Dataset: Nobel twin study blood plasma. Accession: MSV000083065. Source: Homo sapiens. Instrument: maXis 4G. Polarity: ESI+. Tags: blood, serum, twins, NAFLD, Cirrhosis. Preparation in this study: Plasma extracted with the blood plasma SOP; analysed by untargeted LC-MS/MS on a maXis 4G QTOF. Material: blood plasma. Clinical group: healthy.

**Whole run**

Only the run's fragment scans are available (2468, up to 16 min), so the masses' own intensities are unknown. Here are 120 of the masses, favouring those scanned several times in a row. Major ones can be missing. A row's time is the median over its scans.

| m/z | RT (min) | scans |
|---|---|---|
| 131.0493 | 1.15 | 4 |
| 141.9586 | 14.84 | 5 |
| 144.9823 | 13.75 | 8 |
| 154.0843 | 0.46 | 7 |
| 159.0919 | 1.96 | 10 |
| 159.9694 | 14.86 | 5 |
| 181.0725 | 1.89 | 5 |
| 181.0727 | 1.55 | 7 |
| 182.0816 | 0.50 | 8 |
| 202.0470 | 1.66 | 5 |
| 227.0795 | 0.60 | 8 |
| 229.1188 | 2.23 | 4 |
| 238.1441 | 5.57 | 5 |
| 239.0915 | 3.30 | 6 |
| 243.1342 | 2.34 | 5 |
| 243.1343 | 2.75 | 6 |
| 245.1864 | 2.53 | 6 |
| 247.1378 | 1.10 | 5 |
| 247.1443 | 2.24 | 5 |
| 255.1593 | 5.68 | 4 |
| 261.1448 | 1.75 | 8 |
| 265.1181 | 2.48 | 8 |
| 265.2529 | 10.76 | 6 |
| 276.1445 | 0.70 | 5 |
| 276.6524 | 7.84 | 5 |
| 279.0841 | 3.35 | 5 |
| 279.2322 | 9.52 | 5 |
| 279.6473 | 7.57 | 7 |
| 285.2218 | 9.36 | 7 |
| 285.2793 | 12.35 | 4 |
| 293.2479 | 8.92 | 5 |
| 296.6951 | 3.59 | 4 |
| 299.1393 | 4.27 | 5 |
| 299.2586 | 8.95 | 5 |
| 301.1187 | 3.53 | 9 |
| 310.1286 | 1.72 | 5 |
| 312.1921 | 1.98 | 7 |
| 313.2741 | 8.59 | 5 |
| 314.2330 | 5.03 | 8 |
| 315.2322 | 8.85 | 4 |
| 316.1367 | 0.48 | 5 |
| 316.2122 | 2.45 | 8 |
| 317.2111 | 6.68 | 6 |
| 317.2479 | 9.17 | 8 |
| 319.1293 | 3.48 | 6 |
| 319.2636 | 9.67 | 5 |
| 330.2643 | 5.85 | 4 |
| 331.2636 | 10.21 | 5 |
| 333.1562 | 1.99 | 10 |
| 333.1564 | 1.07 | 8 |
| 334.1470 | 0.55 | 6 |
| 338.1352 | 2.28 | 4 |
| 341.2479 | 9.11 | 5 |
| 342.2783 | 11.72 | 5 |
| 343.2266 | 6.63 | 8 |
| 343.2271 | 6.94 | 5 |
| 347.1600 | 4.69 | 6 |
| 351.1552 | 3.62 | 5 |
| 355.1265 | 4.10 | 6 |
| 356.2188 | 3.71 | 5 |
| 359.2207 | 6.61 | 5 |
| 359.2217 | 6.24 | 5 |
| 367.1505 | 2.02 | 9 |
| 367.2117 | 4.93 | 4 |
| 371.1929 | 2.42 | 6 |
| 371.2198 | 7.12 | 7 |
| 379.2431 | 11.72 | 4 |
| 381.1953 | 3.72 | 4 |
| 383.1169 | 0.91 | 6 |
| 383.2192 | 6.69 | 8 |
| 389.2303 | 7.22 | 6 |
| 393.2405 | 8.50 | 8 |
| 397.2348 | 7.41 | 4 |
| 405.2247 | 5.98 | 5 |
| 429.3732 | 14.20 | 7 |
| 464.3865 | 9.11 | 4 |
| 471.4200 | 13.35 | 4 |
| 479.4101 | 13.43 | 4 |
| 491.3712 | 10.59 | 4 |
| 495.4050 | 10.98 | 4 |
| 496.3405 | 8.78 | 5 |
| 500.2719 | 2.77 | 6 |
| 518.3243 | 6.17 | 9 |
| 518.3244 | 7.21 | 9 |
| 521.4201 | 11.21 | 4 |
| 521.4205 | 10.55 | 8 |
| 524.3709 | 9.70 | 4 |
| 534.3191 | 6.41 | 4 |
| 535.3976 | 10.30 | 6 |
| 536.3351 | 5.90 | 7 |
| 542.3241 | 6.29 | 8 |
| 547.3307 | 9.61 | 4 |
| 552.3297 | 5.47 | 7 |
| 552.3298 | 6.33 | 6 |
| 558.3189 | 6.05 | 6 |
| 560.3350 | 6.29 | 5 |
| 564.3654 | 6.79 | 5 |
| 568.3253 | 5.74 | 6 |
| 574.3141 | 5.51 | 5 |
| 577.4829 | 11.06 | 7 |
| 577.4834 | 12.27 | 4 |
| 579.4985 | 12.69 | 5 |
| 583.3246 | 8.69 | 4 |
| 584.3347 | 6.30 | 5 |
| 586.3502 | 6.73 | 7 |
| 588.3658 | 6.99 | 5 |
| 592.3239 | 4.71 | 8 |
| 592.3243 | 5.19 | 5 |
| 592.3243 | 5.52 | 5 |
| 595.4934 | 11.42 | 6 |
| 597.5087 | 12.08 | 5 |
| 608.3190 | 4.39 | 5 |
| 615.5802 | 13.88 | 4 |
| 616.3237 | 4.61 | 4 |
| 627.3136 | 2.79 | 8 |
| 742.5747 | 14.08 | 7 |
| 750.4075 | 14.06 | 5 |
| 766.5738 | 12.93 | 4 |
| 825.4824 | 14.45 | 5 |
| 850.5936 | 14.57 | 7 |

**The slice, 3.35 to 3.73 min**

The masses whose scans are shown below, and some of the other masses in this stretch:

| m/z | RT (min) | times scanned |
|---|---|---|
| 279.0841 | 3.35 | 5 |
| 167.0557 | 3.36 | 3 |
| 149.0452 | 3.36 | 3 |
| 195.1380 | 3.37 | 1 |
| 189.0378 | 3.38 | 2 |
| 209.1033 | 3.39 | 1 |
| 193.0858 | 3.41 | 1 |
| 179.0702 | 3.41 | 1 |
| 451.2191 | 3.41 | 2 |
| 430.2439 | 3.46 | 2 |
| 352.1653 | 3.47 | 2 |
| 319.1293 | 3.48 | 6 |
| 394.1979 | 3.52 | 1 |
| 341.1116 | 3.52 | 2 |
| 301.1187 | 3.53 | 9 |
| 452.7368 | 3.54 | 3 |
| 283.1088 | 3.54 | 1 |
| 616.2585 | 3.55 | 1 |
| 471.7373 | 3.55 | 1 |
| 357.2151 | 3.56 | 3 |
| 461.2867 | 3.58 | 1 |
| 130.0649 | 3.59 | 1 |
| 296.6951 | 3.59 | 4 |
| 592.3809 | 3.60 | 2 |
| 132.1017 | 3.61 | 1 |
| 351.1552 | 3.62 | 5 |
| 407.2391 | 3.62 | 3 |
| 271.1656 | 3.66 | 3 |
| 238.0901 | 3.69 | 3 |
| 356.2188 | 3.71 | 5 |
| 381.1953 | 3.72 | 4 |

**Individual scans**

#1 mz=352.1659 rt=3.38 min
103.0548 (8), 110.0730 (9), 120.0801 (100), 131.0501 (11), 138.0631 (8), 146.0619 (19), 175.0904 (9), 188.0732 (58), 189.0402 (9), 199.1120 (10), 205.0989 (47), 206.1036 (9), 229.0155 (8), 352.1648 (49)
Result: [M+H]+ of C20H21N3O3; probably H-phe-trp-oh, NC(Cc1ccccc1)C(=O)NC(Cc1c[nH]c2ccccc12)C(=O)O or a near isomer.

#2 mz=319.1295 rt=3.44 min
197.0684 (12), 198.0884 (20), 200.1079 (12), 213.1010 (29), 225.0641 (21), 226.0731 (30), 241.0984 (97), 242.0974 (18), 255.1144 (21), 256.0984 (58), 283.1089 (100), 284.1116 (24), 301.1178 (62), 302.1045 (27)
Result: Losses from the precursor: H2O to 301.1178, 2 H2O to 283.1089, CH2O2 + H2O to 255.1144. Likely formula C16H18N2O5 ([M+H]+, ion C16H19N2O5+).

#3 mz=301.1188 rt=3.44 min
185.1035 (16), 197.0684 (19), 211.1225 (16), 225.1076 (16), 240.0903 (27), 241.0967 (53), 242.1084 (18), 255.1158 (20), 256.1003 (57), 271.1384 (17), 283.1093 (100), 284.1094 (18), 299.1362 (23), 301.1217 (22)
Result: Comes out with scan 2, and the two masses fit one molecule, C16H18N2O5, as [M+H]+ there and [M+H-H2O]+ here. That would make the ion C16H17N2O4+.

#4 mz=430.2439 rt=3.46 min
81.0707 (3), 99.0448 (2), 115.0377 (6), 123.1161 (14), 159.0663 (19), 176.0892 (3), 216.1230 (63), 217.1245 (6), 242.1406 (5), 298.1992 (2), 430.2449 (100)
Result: Best ion formula, uncertain: C21H36NO8+. A better scan would help confirm this.

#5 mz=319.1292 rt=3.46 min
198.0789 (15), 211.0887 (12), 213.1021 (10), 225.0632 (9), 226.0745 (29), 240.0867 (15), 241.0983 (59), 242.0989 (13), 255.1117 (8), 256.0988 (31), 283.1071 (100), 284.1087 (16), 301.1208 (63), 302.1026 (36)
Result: Likely formula C16H18N2O5 ([M+H]+, ion C16H19N2O5+).
Structure candidates for C16H18N2O5 [M+H]+, most likely first:
- C=CC1=C(C)C(=O)NC1(O)C=C1NC(=O)C(CCC(=O)O)=C1C: 0.19
- C=CC1=C(C)C(=O)NC1=CC1(O)NC(=O)C(CCC(=O)O)=C1C: 0.08
- C=CC1=C(C)C(O)(C=C2NC(=O)C(CCC(=O)O)=C2C)NC1=O: 0.06
- not listed: 0.67

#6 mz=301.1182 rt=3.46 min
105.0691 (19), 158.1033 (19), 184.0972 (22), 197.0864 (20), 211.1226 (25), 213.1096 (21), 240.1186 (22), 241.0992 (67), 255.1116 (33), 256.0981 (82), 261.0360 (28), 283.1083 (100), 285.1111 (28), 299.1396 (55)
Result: Elutes with scan 2, and the two masses fit one molecule, C16H18N2O5, as [M+H]+ there and [M+H-H2O]+ here. That would make the ion C16H17N2O4+.

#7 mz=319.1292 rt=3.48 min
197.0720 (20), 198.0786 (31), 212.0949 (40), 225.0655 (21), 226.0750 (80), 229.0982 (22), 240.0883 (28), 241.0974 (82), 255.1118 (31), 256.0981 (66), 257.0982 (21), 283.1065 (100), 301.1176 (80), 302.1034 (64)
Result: Losses from the precursor: NH3 to 302.1034, H2O to 301.1176. Likely formula C16H18N2O5 ([M+H]+, ion C16H19N2O5+).

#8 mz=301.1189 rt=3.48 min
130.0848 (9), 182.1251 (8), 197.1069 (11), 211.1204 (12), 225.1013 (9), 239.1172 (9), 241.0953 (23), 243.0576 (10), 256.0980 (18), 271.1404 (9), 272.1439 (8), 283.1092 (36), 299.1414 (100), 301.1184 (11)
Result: Appears at about the same time as scan 2, and together they fit one molecule, C16H18N2O5, as [M+H]+ there and [M+H-H2O]+ here. So this ion is probably C16H17N2O4+.

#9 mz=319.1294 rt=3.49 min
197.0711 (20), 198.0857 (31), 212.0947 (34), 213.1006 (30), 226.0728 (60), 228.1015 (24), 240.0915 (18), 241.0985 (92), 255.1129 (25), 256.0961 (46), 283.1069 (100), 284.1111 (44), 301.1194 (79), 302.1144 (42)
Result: Losses from the precursor: H2O to 301.1194, CH2O2 + H2O to 255.1129. Likely formula C16H18N2O5 ([M+H]+, ion C16H19N2O5+).

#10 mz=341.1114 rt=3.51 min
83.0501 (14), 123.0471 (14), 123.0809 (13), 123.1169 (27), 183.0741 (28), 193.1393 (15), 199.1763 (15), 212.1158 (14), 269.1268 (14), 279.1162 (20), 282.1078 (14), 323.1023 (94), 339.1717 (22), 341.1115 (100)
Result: Appears at about the same time as scan 2, and together they fit one molecule, C16H18N2O5, as [M+H]+ there and [M+Na]+ here. That would make the ion C16H18N2NaO5+.

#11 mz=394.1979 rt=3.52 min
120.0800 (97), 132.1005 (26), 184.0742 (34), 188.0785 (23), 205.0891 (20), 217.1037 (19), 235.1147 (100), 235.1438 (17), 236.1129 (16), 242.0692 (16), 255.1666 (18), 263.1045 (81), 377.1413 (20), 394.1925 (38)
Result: Formula: undetermined. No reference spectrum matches.

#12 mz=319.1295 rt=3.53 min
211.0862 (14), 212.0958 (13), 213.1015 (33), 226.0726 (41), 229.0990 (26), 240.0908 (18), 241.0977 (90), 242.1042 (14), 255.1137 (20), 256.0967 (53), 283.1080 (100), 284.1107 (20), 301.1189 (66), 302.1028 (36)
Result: Likely formula C16H18N2O5 ([M+H]+, ion C16H19N2O5+).
Structure candidates for C16H18N2O5 [M+H]+, most likely first:
- C=CC1=C(C)C(=O)NC1(O)C=C1NC(=O)C(CCC(=O)O)=C1C: 0.19
- C=CC1=C(C)C(=O)NC1=CC1(O)NC(=O)C(CCC(=O)O)=C1C: 0.08
- C=CC1=C(C)C(O)(C=C2NC(=O)C(CCC(=O)O)=C2C)NC1=O: 0.06
- not listed: 0.67

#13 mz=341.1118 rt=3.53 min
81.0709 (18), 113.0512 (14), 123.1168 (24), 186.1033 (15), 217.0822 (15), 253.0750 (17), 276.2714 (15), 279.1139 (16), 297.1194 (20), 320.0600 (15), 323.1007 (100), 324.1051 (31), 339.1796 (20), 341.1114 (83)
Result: Comes out with scan 2, and together they fit one molecule, C16H18N2O5, as [M+H]+ there and [M+Na]+ here. The ion is then C16H18N2NaO5+.

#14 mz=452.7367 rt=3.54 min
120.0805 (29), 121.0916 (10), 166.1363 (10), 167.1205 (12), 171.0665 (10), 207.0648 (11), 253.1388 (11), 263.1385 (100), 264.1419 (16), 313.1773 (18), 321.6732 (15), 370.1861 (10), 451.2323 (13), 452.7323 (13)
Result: Low-mass fragments fit 171.0665 C9H7N4+, 120.0805 C8H10N+. Formula: undetermined. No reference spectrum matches.

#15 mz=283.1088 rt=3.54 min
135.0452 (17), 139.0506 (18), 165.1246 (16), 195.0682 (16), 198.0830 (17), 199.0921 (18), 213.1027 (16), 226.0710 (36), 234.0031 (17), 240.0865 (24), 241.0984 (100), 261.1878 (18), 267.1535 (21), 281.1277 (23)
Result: Losses from the precursor: C2H2O to 241.0984. Best ion formula, uncertain: C16H15N2O3+. A better scan would help confirm this. Much of the strong signal is not assigned to this ion.

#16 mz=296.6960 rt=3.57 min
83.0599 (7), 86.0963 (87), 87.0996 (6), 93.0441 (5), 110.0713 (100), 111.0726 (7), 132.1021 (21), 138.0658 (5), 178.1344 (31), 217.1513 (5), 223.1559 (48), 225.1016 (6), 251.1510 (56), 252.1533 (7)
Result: Low-mass fragments fit 86.0963 C5H12N+, 83.0599 C4H7N2+. Formula: undetermined. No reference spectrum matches.

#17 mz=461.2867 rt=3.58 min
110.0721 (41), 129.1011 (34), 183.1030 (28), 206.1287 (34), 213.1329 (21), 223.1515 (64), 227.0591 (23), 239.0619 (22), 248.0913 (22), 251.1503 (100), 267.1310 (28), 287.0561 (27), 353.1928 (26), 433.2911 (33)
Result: Losses from the precursor: CO to 433.2911. Formula: undetermined. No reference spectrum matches.

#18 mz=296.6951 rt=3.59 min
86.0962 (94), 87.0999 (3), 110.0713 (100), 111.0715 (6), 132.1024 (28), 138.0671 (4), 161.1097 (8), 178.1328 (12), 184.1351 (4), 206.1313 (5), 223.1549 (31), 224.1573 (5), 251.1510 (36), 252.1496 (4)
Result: Low-mass fragments fit 86.0962 C5H12N+. Formula: undetermined. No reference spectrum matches.

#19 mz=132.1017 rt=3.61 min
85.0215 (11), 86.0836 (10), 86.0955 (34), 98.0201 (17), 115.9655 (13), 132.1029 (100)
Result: Losses from the precursor: CH2O2 to 86.0955. Best ion formula, uncertain: C6H14NO2+.

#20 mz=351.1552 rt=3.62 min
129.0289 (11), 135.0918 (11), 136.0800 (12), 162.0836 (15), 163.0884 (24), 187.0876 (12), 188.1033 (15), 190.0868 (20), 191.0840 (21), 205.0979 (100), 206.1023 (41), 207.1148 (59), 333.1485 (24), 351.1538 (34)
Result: Losses from the precursor: C6H10O4 to 205.0979. Best ion formula, uncertain: C17H23N2O6+.

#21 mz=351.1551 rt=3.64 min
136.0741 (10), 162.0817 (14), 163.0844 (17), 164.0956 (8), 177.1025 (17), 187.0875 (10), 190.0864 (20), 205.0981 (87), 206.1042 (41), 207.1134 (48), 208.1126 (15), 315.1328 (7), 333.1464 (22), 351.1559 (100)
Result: Losses from the precursor: C6H10O4 to 205.0981. Likely formula C17H22N2O6 ([M+H]+, ion C17H23N2O6+).

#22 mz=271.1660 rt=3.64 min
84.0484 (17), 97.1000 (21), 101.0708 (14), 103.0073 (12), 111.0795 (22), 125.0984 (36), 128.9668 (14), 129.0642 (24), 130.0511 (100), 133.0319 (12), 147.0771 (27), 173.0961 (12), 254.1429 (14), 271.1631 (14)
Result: Best ion formula, uncertain: C13H23N2O4+.

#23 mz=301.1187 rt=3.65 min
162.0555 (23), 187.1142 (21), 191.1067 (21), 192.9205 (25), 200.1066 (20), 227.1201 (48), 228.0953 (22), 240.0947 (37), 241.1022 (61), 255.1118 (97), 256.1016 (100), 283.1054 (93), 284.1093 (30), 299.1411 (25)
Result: This mass peaks at the same time as that of scan 2, and the two masses fit one molecule, C16H18N2O5, as [M+H]+ there and [M+H-H2O]+ here. Without that clue: Formula: undetermined. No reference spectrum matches.

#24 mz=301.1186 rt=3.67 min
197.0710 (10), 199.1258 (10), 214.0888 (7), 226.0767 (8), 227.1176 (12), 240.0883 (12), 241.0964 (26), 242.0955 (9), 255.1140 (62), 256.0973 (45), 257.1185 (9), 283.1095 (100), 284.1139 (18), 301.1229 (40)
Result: This mass peaks at the same time as that of scan 2, and together they fit one molecule, C16H18N2O5, as [M+H]+ there and [M+H-H2O]+ here. So this ion is probably C16H17N2O4+.

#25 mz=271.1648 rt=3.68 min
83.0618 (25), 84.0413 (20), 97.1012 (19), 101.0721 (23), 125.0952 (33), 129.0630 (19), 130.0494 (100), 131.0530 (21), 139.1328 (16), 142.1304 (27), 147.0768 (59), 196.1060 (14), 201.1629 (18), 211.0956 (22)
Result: Low-mass fragments fit 147.0768 C5H11N2O3+, 130.0494 C5H8NO3+, 97.1012 C7H13+. Formula: undetermined. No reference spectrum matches.

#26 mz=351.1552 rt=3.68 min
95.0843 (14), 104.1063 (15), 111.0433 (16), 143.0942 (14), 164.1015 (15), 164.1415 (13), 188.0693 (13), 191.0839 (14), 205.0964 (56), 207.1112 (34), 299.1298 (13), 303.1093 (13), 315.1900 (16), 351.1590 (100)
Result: Losses from the precursor: C6H10O4 to 205.0964. Formula: undetermined. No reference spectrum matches.

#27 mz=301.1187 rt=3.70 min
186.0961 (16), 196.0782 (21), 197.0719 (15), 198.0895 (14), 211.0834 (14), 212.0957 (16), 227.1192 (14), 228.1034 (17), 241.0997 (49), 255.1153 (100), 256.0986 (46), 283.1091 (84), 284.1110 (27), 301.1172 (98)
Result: This mass peaks at the same time as that of scan 2, and the two masses fit one molecule, C16H18N2O5, as [M+H]+ there and [M+H-H2O]+ here. The ion is then C16H17N2O4+.

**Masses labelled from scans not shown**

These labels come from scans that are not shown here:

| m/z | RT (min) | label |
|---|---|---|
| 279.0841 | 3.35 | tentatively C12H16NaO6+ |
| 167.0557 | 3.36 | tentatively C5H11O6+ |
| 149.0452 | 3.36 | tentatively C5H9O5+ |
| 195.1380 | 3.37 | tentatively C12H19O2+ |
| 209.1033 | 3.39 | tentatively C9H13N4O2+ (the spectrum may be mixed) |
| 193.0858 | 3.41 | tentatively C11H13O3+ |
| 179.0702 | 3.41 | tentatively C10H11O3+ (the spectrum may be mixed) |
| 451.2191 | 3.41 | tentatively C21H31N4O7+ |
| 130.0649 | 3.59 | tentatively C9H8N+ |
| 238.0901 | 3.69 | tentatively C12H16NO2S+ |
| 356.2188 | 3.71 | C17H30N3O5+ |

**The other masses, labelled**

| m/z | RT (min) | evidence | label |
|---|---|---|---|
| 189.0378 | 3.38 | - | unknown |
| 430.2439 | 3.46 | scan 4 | tentatively C21H36NO8+ |
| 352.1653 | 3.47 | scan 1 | likely H-phe-trp-oh or an isomer, C20H21N3O3 [M+H]+ |
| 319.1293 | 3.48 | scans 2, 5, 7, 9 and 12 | probably C16H18N2O5 [M+H]+ |
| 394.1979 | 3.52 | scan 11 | unknown |
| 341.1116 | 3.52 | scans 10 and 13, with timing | probably [M+Na]+ of the molecule that gives 319.1293 (C16H18N2O5) |
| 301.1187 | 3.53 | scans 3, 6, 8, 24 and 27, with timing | probably [M+H-H2O]+ of the molecule that gives 319.1293 (C16H18N2O5) |
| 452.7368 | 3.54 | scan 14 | unknown |
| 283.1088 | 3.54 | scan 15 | tentatively C16H15N2O3+ (the spectrum may be mixed) |
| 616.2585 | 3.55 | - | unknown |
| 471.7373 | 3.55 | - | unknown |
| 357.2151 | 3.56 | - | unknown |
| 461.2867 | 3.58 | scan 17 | unknown |
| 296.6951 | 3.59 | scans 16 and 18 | unknown |
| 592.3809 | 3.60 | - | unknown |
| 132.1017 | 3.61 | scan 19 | tentatively C6H14NO2+ |
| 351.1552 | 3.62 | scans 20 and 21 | probably C17H22N2O6 [M+H]+ |
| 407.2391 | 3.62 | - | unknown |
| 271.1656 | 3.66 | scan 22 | tentatively C13H23N2O4+ |
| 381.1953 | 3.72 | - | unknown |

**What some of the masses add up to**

- At 3.48 min, 3 masses probably come from one molecule, C16H18N2O5: 319.1293 [M+H]+, 341.1116 [M+Na]+ and 301.1187 [M+H-H2O]+.